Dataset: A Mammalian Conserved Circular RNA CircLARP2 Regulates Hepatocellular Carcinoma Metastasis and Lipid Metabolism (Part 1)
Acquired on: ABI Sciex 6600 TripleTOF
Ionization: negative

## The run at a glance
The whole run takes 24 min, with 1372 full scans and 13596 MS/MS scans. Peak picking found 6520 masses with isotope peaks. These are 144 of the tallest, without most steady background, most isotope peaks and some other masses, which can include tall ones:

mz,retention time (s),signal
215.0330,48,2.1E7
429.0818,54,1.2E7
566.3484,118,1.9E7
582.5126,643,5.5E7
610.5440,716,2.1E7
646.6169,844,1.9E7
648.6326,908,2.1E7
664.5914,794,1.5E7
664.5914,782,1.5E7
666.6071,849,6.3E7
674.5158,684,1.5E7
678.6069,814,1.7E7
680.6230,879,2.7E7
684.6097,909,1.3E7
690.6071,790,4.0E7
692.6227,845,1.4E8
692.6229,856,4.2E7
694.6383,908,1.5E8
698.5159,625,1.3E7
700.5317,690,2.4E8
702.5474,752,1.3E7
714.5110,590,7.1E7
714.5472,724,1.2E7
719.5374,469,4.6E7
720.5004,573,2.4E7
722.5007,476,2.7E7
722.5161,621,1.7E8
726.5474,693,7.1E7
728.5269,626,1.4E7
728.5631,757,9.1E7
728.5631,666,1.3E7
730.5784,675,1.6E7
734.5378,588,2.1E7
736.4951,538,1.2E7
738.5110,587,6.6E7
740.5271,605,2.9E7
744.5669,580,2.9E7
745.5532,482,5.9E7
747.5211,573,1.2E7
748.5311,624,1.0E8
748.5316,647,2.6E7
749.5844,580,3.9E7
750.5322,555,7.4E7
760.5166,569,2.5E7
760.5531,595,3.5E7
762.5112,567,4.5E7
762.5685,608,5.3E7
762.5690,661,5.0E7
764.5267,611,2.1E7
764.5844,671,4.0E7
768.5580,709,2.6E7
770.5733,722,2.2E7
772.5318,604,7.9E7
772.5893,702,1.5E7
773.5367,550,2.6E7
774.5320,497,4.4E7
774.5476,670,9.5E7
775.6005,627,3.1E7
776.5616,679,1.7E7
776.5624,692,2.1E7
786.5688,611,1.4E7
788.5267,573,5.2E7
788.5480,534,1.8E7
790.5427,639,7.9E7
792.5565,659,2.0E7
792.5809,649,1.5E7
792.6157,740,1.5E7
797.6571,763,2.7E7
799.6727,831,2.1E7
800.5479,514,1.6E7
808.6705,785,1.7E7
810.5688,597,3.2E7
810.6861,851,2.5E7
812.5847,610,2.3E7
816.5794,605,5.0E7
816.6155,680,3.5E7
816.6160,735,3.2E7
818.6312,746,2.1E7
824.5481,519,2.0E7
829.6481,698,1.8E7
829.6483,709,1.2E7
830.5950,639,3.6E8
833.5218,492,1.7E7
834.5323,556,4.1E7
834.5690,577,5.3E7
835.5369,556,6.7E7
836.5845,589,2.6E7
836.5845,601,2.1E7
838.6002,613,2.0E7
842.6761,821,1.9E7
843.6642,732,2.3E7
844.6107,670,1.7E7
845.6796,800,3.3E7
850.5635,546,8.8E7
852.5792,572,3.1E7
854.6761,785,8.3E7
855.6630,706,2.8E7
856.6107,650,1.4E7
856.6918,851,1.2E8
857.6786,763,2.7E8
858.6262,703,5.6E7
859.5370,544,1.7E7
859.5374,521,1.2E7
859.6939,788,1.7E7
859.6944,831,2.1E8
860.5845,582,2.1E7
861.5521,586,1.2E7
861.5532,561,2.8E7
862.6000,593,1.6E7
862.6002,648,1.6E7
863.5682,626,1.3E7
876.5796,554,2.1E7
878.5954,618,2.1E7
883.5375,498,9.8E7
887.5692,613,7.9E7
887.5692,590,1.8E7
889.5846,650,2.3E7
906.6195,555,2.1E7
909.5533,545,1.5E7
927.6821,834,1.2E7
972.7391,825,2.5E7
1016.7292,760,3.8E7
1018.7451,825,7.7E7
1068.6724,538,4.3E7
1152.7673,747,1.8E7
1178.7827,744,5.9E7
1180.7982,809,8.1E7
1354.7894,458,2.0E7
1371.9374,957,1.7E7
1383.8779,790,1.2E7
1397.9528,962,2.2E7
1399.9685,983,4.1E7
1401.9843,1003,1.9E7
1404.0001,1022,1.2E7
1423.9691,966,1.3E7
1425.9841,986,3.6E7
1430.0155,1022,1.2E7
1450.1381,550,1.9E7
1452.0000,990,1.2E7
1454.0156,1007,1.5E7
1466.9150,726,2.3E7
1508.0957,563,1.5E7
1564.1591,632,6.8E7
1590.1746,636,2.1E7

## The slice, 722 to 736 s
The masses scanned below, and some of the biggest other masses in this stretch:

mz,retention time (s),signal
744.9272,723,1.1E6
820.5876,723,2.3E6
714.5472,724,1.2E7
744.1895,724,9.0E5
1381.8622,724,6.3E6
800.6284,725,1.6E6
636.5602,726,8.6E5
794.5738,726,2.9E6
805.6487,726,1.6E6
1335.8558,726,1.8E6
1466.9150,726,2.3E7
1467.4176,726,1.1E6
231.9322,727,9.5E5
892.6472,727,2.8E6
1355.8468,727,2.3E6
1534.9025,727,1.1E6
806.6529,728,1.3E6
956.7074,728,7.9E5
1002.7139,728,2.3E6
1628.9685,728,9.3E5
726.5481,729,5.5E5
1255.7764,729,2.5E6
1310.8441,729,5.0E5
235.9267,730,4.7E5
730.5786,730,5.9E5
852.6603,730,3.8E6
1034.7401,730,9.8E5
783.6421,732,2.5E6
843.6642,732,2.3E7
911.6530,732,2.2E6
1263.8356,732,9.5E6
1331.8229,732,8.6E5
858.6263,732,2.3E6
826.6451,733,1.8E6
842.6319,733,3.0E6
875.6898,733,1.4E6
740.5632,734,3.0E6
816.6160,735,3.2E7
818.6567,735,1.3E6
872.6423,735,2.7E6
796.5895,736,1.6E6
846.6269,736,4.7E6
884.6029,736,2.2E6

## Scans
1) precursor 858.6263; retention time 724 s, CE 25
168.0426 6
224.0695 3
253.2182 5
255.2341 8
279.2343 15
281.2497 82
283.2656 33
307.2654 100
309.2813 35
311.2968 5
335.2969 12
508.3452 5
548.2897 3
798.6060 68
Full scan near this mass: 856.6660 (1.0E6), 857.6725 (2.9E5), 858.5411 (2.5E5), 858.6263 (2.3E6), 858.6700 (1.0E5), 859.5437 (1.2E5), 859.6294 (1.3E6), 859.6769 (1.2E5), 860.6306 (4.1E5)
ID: Fragments are those of a phosphatidylcholine. Mass fits PC 38:2, C46H88NO8P, as [M+HCOO]-. Only the total of carbons and double bonds is known.
Peak formulas, by exact mass: 253.2182 C16H29O2-; 255.2341 C16H31O2-; 279.2343 C18H31O2-; 281.2497 C18H33O2-; 283.2656 C18H35O2-; 307.2654 C20H35O2-; 309.2813 C20H37O2-; 311.2968 C20H39O2-; 335.2969 C22H39O2-; 798.6060 C45H85NO8P- loss of C2H4O2

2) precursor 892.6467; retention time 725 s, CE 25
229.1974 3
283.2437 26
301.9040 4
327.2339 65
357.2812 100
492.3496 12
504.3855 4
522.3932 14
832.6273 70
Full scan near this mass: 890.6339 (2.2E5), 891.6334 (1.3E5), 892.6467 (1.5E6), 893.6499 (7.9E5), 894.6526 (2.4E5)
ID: Likely the lipid PC O-42:6 (C50H90NO7P, [M+HCOO]-). (p = 0.72).
Peak formulas, by exact mass: 283.2437 C21H31-; 327.2339 C22H31O2-; 357.2812 C24H37O2-; 504.3855 C27H55NO5P-; 522.3932 C27H57NO6P-; 832.6273 C49H87NO7P- loss of C2H4O2

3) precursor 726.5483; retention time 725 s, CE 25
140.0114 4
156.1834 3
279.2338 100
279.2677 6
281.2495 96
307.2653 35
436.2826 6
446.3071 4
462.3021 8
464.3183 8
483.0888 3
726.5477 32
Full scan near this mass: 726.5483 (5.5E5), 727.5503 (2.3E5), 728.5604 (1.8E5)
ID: Ion C41H77NO7P-, likely [M-H]- of C41H78NO7P; structure open. (p = 0.98). Class: Glycerophospholipids.
Peak formulas, by exact mass: 140.0114 C2H7NO4P-; 279.2338 C18H31O2-; 281.2495 C18H33O2-; 307.2653 C20H35O2-; 726.5477 C41H77NO7P- precursor

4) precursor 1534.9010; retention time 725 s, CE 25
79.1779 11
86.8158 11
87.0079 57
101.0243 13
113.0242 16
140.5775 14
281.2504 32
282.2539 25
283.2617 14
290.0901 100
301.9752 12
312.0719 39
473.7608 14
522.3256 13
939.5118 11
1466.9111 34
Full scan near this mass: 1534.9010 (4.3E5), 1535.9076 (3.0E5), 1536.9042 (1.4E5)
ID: Best ion formula, uncertain: C74H133N3NaO28-. This ion alone may not settle the call. (p = 0.57).
Peak formulas, by exact mass: 101.0243 C4H5O3-; 113.0242 C5H5O3-; 281.2504 C18H33O2-; 282.2539 C14H33N3NaO-; 290.0901 C11H16NO8-; 301.9752 C4H4N3O13-; 312.0719 C11H15NNaO8-

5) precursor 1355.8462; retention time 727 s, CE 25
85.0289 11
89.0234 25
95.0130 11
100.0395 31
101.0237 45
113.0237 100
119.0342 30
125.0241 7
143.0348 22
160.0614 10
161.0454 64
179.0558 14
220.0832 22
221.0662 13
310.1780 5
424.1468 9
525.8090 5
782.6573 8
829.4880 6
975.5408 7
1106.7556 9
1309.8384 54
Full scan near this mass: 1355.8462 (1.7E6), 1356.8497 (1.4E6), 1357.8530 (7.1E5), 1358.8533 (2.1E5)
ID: The ion is C67H123N2O25-.

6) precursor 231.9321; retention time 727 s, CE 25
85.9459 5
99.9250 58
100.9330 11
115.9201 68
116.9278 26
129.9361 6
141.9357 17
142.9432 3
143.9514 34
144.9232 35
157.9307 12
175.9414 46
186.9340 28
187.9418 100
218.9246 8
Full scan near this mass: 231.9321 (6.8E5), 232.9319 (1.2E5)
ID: Reads as inorganic or metal-containing ion. (p = 0.80)

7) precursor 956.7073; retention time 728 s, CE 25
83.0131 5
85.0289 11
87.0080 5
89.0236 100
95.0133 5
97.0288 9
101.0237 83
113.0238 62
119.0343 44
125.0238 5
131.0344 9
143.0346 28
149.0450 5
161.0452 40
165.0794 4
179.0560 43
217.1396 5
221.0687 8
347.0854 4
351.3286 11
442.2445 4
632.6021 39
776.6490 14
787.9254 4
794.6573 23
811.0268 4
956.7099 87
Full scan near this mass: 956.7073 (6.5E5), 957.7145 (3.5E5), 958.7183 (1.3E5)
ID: The ion is C53H98NO13-.

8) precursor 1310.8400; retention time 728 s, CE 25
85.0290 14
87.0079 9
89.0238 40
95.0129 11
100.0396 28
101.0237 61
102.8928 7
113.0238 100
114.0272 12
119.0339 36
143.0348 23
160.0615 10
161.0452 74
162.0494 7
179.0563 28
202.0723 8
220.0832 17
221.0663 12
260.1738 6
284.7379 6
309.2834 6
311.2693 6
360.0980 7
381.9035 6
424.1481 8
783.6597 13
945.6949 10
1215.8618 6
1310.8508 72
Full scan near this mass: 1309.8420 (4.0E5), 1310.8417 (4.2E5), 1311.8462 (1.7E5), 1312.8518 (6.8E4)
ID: The ion is C66H121N2O23-. What was isolated is the M+1 isotope of that ion.

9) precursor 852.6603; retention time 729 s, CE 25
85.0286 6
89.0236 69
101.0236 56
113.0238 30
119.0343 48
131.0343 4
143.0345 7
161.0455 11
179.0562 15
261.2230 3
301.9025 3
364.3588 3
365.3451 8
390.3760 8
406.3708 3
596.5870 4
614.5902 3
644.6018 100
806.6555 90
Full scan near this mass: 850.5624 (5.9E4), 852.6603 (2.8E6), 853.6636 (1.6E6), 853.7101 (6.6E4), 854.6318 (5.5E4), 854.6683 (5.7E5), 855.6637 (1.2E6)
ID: The ion is C49H90NO10-. (p = 0.99). Class: Sphingolipids.
Peak formulas, by exact mass: 143.0345 C6H7O4-; 161.0455 C6H9O5-; 179.0562 C6H11O6-; 390.3760 C26H48NO-; 644.6018 C42H78NO3-; 806.6555 C48H88NO8- loss of CH2O2

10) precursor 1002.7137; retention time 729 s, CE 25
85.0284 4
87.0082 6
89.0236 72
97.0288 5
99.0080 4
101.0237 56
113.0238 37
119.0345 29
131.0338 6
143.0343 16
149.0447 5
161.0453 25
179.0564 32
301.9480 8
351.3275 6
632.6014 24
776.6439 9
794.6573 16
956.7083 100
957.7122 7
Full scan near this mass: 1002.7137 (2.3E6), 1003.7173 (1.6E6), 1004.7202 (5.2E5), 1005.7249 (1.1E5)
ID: The ion is C54H100NO15-. (p = 0.97). Class: Sphingolipids.
Peak formulas, by exact mass: 87.0082 C3H3O3-; 97.0288 C5H5O2-; 119.0345 C4H7O4-; 161.0453 C6H9O5-; 179.0564 C6H11O6-; 351.3275 C23H43O2-; 632.6014 C41H78NO3-; 776.6439 C47H86NO7-; 956.7083 C53H98NO13- loss of CH2O2

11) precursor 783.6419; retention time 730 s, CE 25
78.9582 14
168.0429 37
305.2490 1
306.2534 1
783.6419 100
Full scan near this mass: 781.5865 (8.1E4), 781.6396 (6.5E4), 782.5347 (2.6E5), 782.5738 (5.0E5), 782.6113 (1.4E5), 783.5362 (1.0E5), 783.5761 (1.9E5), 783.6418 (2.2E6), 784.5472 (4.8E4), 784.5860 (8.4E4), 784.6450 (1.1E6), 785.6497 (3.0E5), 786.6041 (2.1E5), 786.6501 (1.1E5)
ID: Likely the lipid SM 40:2;O2 (C45H89N2O6P, [M-H]-). (p = 0.87).
Peak formulas, by exact mass: 168.0429 C4H11NO4P-; 783.6419 C45H88N2O6P- precursor

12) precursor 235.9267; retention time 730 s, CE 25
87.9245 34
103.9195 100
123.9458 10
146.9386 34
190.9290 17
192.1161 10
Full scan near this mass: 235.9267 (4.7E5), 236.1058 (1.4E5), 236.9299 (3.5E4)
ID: Reads as inorganic or metal-containing ion. (p = 0.80)

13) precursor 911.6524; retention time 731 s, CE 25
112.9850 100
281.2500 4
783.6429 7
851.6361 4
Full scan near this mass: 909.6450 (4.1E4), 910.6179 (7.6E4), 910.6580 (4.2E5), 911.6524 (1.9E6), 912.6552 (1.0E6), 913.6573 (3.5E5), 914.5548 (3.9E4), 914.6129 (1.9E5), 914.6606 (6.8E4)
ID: Best ion formula, uncertain: C48H93N2NaO10P-. This ion alone may not settle the call.

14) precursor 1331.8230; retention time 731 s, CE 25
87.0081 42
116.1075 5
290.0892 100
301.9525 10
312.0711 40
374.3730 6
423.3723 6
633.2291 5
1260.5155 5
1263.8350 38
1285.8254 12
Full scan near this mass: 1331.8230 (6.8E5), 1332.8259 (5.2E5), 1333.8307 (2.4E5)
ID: Tentatively GM3 d20:0/22:1, CCCCCCCCC=CCCCCCCCCCCCC(=O)NC(COC1OC(CO)C(OC2OC(CO)C(O)C(OC3(C(=O)O)CC(O)C(NC(C)=O)C(C(O)C(O)CO)O3)C2O)C(O)C1O)C(O)CCCCCCCCCCCCCCCCC or a related isomer (C65H120N2O21, [M-H+HCOONa]-). (p = 0.51). Class: Sphingolipids. This ion alone may not settle the call.
Peak formulas, by exact mass: 87.0081 C3H3O3-; 116.1075 C6H14NO-; 290.0892 C11H16NO8-; 301.9525 C4H2N2O14-•; 312.0711 C11H15NNaO8-; 423.3723 C27H48N2Na-

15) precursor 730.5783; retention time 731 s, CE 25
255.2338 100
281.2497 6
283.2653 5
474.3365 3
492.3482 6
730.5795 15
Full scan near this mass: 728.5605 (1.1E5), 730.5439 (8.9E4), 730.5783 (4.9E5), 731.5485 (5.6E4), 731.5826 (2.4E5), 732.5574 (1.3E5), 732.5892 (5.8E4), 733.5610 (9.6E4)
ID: The ion is C41H81NO7P-. (p = 0.98). Class: Glycerophospholipids.
Peak formulas, by exact mass: 255.2338 C16H31O2-; 281.2497 C18H33O2-; 283.2653 C18H35O2-; 492.3482 C25H51NO6P-; 730.5795 C41H81NO7P- precursor

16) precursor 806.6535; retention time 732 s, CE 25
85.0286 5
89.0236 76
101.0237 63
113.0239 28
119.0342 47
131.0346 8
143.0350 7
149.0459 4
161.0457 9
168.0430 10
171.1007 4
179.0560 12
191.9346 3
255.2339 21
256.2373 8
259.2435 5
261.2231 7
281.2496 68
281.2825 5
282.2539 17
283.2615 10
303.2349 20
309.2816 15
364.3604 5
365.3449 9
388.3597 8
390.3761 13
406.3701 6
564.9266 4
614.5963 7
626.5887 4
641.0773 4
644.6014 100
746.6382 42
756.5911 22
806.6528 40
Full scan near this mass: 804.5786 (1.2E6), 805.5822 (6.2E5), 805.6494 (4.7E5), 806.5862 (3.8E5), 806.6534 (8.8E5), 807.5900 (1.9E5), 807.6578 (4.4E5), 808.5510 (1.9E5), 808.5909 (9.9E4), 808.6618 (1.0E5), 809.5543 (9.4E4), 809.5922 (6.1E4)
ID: Tentatively the lipid HexCer 42:3;O2 (C48H89NO8, [M-H]-). (p = 0.67).
Peak formulas, by exact mass: 113.0239 C5H5O3-; 131.0346 C5H7O4-; 143.0350 C6H7O4-; 149.0459 C5H9O5-; 161.0457 C6H9O5-; 168.0430 C8H8O4-•; 179.0560 C6H11O6-; 255.2339 C16H31O2-; 259.2435 C19H31-; 261.2231 C18H29O-; 281.2496 C18H33O2-; 303.2349 C20H31O2-; 309.2816 C20H37O2-; 364.3604 C24H46NO-; 388.3597 C26H46NO-; 390.3761 C26H48NO-; 406.3701 C26H48NO2-; 626.5887 C42H76NO2-; 644.6014 C42H78NO3-; 806.6528 C48H88NO8- precursor

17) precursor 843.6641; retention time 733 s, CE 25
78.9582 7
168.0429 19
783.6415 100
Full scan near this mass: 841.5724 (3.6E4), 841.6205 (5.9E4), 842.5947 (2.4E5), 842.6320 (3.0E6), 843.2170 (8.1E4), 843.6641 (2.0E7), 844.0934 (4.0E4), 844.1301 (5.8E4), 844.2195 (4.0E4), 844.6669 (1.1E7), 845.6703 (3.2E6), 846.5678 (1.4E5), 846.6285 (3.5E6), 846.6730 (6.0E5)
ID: sphingomyelin; SM 41:2;O2; C46H91N2O6P; [M+HCOO]-. Only the total of carbons and double bonds is known.
Peak formulas, by exact mass: 168.0429 C4H11NO4P-; 783.6415 C45H88N2O6P- loss of C2H4O2

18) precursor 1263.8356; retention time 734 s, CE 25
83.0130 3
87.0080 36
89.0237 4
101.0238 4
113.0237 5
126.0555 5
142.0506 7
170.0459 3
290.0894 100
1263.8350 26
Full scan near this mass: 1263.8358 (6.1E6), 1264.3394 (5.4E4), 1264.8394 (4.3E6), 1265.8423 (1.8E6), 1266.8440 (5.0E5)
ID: Elutes with scan 14, and together they fit one molecule, C65H120N2O21, as [M-H+HCOONa]- there and [M-H]- here. The ion is then C65H119N2O21-.
Peak formulas, by exact mass: 101.0238 C4H5O3-; 126.0555 C6H8NO2-; 142.0506 C6H8NO3-; 290.0894 C11H16NO8-; 1263.8350 C65H119N2O21- precursor
Structure candidates for C65H120N2O21 [M-H]-, most likely first: GM3 d18:1/24:0, CCCCCCCCCCCCCC=CC(O)C(COC1OC(CO)C(OC2OC(CO)C(O)C(OC3(C(=O)O)CC(O)C(NC(C)=O)C(C(O)C(O)CO)O3)C2O)C(O)C1O)NC(=O)CCCCCCCCCCCCCCCCCCCCCCC (0.28); GM3 d20:1/22:0, CCCCCCCCCCCCCCCC=CC(O)C(COC1OC(CO)C(OC2OC(CO)C(O)C(OC3(C(=O)O)CC(O)C(NC(C)=O)C(C(O)C(O)CO)O3)C2O)C(O)C1O)NC(=O)CCCCCCCCCCCCCCCCCCCCC (0.10); not listed (0.62)

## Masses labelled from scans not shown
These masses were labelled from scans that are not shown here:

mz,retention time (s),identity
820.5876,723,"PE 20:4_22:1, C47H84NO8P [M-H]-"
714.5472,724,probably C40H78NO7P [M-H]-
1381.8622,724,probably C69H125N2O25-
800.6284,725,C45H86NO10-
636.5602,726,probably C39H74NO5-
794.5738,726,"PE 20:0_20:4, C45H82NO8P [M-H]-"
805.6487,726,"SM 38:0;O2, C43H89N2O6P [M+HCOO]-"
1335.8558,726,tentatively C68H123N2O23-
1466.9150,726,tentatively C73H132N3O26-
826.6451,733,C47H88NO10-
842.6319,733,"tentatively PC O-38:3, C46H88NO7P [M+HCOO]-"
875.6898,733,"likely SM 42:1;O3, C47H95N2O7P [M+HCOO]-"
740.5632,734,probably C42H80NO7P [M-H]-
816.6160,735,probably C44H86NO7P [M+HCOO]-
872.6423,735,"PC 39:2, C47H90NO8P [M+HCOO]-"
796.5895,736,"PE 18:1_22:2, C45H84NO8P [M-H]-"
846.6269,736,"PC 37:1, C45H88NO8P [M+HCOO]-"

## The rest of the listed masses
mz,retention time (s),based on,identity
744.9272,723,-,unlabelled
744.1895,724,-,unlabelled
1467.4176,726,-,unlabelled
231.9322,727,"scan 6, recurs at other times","probably an inorganic or metal-containing ion (perhaps background, or a peak's tail)"
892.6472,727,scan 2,"likely PC O-42:6, C50H90NO7P [M+HCOO]-"
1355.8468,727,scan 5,probably C67H123N2O25-
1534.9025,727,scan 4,tentatively C74H133N3NaO28-
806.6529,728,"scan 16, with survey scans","probably an isotope peak of 805.6487, and not the ion that its scan alone suggests"
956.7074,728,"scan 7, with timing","C53H98NO13-, probably an in-source fragment of the molecule that gives 1002.7139 (C54H100NO15-)"
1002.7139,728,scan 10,C54H100NO15-
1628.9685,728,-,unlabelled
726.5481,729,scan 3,probably C41H78NO7P [M-H]-
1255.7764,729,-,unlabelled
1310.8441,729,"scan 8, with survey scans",probably an isotope peak of 1309.8411
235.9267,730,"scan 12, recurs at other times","probably an inorganic or metal-containing ion (perhaps background, or a peak's tail)"
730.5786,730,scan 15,C41H81NO7P-
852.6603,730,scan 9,C49H90NO10-
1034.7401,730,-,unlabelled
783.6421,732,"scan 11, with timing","likely SM 40:2;O2, C45H89N2O6P [M-H]-, though it may just be an in-source fragment of the molecule that gives 843.6642 (SM 41:2;O2)"
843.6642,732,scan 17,"SM 41:2;O2, C46H91N2O6P [M+HCOO]-"
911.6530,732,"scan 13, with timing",probably [M+HCOO+HCOONa]- of the molecule that gives 843.6642 (SM 41:2;O2)
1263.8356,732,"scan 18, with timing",probably [M-H]- of the molecule that gives 1331.8229 (tentatively GM3 d20:0/22:1 or an isomer)
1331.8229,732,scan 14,"tentatively GM3 d20:0/22:1 or an isomer, C65H120N2O21 [M-H+HCOONa]-"
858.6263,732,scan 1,"PC 38:2, C46H88NO8P [M+HCOO]-"
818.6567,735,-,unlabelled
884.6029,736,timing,probably [M+HCOO+HCOONa]- of the molecule that gives 816.6160 (C44H86NO7P)

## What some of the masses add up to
- At 732 s, 2 masses probably come from one molecule, SM 41:2;O2 (C46H91N2O6P): 843.6642 [M+HCOO]- and 911.6530 [M+HCOO+HCOONa]-.
- At 732 s, 2 masses probably come from one molecule, tentatively GM3 d20:0/22:1 or an isomer (C65H120N2O21): 1331.8229 [M-H+HCOONa]- and 1263.8356 [M-H]-.
- At 735 s, 2 masses probably come from one molecule, C44H86NO7P: 816.6160 [M+HCOO]- and 884.6029 [M+HCOO+HCOONa]-.